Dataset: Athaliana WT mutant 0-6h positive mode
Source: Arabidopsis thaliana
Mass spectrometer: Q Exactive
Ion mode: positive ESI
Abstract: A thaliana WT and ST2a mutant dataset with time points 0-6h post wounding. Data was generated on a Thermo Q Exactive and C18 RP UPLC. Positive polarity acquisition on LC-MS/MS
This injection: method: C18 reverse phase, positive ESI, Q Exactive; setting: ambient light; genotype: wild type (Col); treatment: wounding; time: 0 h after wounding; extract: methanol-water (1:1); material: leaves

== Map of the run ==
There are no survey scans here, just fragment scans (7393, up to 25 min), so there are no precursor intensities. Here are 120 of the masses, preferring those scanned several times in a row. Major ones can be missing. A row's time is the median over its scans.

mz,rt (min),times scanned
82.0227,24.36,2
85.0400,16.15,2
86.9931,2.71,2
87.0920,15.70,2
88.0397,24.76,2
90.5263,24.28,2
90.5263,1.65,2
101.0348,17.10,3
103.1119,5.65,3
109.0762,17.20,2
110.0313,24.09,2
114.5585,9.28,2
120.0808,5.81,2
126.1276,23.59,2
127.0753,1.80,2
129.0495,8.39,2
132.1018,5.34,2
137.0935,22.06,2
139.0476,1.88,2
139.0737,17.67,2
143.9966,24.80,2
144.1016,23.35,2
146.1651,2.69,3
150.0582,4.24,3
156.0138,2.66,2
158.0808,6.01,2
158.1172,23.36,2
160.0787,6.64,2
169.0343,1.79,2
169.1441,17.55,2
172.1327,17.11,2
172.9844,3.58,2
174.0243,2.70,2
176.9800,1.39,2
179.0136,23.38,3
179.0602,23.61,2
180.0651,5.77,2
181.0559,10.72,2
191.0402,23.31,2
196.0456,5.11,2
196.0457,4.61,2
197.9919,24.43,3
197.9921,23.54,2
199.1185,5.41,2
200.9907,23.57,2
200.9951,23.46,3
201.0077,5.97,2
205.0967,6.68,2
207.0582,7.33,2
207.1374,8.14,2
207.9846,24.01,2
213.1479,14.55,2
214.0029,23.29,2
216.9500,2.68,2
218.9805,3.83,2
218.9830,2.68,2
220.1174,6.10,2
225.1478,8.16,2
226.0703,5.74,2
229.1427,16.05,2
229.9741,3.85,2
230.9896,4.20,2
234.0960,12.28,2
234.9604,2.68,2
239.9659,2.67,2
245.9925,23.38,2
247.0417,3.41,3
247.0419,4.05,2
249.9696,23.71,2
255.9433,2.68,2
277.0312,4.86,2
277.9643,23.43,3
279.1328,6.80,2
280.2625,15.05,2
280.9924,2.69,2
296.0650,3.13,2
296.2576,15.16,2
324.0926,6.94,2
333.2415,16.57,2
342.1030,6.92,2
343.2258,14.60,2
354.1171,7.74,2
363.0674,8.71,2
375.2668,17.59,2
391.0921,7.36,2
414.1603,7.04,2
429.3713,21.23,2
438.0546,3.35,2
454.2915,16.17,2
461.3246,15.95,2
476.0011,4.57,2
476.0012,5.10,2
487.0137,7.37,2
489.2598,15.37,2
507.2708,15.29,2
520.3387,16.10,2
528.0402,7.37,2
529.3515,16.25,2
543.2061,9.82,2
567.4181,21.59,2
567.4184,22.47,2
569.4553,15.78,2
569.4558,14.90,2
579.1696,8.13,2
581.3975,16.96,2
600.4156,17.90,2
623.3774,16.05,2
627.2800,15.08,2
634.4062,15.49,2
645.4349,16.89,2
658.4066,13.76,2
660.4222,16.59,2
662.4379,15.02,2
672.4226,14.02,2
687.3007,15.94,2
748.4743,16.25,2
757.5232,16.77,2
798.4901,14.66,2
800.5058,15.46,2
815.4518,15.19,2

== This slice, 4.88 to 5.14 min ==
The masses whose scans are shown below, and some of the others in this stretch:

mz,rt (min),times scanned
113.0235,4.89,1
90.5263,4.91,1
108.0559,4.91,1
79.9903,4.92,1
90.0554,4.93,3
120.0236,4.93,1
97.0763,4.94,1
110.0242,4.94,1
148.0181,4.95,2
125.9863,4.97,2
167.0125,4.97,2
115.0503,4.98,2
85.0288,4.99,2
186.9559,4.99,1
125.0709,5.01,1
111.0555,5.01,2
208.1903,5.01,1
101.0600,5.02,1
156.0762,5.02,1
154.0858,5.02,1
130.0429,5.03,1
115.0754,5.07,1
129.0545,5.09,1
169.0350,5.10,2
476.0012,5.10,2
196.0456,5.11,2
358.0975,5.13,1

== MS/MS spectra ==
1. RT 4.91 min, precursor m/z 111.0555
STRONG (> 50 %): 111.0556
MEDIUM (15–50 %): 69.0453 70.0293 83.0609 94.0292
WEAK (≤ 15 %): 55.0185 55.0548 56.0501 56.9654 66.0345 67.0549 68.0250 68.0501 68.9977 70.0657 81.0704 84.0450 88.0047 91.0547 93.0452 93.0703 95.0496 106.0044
Ion formula C5H7N2O+; adduct and structure open.
Peak formulas, by exact mass: m/z 111.0556 precursor; m/z 94.0292 C5H4NO+; m/z 93.0452 C5H5N2+; m/z 84.0450 C4H6NO+; m/z 83.0609 C4H7N2+; m/z 70.0293 C3H4NO+; m/z 69.0453 C3H5N2+; m/z 68.0501 C4H6N+; m/z 66.0345 C4H4N+; m/z 56.0501 C3H6N+; m/z 55.0548 C4H7+; m/z 55.0185 C3H3O+

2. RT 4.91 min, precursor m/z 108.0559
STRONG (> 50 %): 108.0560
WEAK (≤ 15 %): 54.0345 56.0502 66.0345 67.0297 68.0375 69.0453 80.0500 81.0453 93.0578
Ion formula C5H6N3+; adduct and structure open.
Peak formulas, by exact mass: m/z 108.0560 precursor; m/z 81.0453 C4H5N2+; m/z 69.0453 C3H5N2+; m/z 67.0297 C3H3N2+; m/z 66.0345 C4H4N+; m/z 54.0345 C3H4N+

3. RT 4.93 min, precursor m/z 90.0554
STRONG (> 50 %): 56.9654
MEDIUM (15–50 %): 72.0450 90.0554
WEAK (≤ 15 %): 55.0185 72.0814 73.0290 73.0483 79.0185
C3H8NO2+; most likely C3H7NO2 as [M+H]+. No structure assigned. Much of the strong signal is not assigned to this ion.

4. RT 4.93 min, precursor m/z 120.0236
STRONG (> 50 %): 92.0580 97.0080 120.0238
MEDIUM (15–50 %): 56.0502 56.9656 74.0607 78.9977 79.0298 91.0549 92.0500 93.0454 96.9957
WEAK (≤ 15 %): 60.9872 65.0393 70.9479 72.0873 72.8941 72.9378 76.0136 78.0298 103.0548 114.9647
Fragments with one fitting formula: 56.0502 C3H6N+.

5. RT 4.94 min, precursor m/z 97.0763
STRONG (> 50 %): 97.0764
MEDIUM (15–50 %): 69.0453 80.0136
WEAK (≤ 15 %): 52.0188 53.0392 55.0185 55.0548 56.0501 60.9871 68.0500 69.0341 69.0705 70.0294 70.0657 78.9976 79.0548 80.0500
Tentative composition C5H9N2+.

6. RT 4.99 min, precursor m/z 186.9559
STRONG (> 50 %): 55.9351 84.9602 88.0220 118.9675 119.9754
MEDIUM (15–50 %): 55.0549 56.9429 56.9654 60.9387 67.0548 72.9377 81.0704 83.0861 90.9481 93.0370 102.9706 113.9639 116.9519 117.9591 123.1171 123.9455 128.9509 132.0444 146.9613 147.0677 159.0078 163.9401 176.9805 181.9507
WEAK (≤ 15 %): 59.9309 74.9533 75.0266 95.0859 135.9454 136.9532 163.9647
Likely inorganic or metal-containing ion.

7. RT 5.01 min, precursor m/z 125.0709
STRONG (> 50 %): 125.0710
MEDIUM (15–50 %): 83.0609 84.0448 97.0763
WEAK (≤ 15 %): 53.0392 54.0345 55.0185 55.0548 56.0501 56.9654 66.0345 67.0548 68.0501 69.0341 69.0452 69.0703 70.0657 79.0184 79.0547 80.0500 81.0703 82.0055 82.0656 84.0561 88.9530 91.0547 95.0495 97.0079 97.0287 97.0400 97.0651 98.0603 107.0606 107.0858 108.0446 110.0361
Ion formula C6H9N2O+; adduct and structure open.
Peak formulas, by exact mass: m/z 125.0710 precursor; m/z 108.0446 C6H6NO+; m/z 107.0606 C6H7N2+; m/z 98.0603 C5H8NO+; m/z 97.0763 C5H9N2+; m/z 97.0400 C4H5N2O+; m/z 84.0448 C4H6NO+; m/z 83.0609 C4H7N2+; m/z 82.0656 C5H8N+; m/z 80.0500 C5H6N+; m/z 70.0657 C4H8N+; m/z 69.0452 C3H5N2+; m/z 69.0341 C4H5O+; m/z 68.0501 C4H6N+; m/z 67.0548 C5H7+; m/z 66.0345 C4H4N+; m/z 56.0501 C3H6N+; m/z 55.0548 C4H7+; m/z 55.0185 C3H3O+; m/z 54.0345 C3H4N+; m/z 53.0392 C4H5+

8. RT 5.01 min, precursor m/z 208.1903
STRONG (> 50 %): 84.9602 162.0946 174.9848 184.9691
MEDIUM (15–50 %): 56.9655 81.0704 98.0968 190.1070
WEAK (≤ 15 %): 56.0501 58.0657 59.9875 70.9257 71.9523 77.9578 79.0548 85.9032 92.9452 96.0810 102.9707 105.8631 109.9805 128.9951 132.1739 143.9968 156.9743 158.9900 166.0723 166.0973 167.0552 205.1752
Likely inorganic or metal-containing ion.

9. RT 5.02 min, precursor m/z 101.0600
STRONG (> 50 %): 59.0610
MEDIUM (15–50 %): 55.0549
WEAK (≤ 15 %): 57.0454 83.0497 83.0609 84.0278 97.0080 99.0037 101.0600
Ion formula C5H9O2+; adduct and structure open. Possibly formed in the source. Much of the strong signal is not assigned to this ion.

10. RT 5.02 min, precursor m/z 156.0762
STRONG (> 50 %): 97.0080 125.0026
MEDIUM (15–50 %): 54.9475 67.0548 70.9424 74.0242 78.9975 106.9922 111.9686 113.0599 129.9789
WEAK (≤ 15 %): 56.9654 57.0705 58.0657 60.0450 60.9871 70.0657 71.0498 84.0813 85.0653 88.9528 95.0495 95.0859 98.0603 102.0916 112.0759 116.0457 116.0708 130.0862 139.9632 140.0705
Fragments with one fitting formula: 113.0599 C6H9O2+, 112.0759 C6H10NO+, 85.0653 C5H9O+, 84.0813 C5H10N+, 74.0242 C2H4NO2+, 70.0657 C4H8N+, 60.0450 C2H6NO+.

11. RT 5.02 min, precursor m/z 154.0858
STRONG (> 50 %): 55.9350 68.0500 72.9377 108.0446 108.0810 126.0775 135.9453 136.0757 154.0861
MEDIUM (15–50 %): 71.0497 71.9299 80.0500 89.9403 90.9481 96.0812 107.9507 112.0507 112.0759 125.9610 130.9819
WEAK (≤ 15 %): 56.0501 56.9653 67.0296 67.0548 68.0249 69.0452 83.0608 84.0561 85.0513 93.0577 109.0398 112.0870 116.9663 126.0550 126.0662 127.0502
C8H12NO2+; most likely C8H11NO2 as [M+H]+. No structure assigned.

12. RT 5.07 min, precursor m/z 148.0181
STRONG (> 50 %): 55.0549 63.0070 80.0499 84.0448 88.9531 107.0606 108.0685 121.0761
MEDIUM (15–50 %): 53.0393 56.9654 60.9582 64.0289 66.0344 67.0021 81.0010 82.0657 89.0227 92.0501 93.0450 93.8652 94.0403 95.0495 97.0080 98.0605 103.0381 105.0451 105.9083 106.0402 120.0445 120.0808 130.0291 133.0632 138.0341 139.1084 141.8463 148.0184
Fragments with one fitting formula: 84.0448 C4H6NO+, 80.0499 C5H6N+, 66.0344 C4H4N+, 55.0549 C4H7+, 53.0393 C4H5+. Commonly read as 84.0448 (glutamate or glutamine fragment), though other structures fit.

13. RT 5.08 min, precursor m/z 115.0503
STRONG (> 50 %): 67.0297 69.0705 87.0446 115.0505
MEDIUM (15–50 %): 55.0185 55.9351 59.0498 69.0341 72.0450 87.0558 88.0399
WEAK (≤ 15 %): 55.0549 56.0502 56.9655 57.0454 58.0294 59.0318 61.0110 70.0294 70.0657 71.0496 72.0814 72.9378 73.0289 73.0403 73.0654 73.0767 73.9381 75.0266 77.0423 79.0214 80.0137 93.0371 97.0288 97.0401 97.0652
Tentative composition C4H7N2O2+.
Peak formulas, by exact mass: m/z 115.0505 precursor; m/z 97.0401 C4H5N2O+; m/z 88.0399 C3H6NO2+; m/z 87.0558 C3H7N2O+; m/z 80.0137 C4H2NO+; m/z 73.0403 C2H5N2O+; m/z 73.0289 C3H5O2+; m/z 72.0450 C3H6NO+; m/z 70.0294 C3H4NO+; m/z 67.0297 C3H3N2+; m/z 59.0498 C3H7O+; m/z 58.0294 C2H4NO+; m/z 57.0454 C2H5N2+; m/z 56.0502 C3H6N+; m/z 55.0185 C3H3O+

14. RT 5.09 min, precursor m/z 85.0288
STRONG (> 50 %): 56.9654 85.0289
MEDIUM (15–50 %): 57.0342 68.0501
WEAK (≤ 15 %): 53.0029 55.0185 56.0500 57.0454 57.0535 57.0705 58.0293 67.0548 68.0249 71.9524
C4H5O2+; most likely C4H4O2 as [M+H]+. No structure assigned.

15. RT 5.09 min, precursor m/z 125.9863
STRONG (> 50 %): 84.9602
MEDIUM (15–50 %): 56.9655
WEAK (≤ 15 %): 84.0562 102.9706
Reads as calcium adduct ion (CaC3H4NO2+).

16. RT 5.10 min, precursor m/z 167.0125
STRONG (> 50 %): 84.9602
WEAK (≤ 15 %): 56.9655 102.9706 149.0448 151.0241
Reads as calcium adduct ion (CaC5H7N2O2+).

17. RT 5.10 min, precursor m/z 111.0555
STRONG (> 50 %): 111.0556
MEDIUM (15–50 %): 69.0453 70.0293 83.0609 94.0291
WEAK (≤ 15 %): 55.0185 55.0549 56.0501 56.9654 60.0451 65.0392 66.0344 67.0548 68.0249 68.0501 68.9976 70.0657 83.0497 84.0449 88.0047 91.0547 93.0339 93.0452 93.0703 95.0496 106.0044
Ion formula C5H7N2O+; adduct and structure open.
Peak formulas, by exact mass: m/z 111.0556 precursor; m/z 94.0291 C5H4NO+; m/z 93.0452 C5H5N2+; m/z 84.0449 C4H6NO+; m/z 83.0609 C4H7N2+; m/z 70.0293 C3H4NO+; m/z 69.0453 C3H5N2+; m/z 68.0501 C4H6N+; m/z 66.0344 C4H4N+; m/z 56.0501 C3H6N+; m/z 55.0549 C4H7+; m/z 55.0185 C3H3O+

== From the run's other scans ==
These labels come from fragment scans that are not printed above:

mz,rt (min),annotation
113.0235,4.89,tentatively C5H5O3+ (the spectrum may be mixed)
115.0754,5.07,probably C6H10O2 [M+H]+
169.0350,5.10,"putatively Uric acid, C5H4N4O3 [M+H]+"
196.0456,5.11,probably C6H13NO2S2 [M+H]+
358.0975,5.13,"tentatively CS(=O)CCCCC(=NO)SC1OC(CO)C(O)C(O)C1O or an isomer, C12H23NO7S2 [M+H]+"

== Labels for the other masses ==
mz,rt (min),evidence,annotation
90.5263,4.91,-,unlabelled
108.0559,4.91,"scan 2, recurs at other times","C5H6N3+ (perhaps background, or a peak's tail)"
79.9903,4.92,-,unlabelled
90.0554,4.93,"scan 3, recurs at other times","probably C3H7NO2 [M+H]+ (the spectrum may be mixed) (perhaps background, or a peak's tail)"
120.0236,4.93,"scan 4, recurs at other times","unlabelled (perhaps background, or a peak's tail)"
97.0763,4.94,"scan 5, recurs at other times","tentatively C5H9N2+ (perhaps background, or a peak's tail)"
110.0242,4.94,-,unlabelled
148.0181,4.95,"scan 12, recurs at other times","unlabelled (perhaps background, or a peak's tail)"
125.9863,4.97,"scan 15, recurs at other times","probably a calcium adduct ion (perhaps background, or a peak's tail)"
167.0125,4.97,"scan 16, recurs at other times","probably a calcium adduct ion (perhaps background, or a peak's tail)"
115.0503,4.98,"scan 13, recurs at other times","tentatively C4H7N2O2+ (perhaps background, or a peak's tail)"
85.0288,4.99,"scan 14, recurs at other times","probably C4H4O2 [M+H]+ (perhaps background, or a peak's tail)"
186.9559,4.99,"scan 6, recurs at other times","probably an inorganic or metal-containing ion (perhaps background, or a peak's tail)"
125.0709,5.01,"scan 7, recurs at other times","C6H9N2O+ (perhaps background, or a peak's tail)"
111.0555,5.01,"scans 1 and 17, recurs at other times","C5H7N2O+ (perhaps background, or a peak's tail)"
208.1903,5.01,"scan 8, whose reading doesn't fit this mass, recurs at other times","unlabelled (perhaps background, or a peak's tail)"
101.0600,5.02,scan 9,probably C5H9O2+ (the spectrum may be mixed)
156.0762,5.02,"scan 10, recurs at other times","unlabelled (perhaps background, or a peak's tail)"
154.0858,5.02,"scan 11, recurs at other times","probably C8H11NO2 [M+H]+ (perhaps background, or a peak's tail)"
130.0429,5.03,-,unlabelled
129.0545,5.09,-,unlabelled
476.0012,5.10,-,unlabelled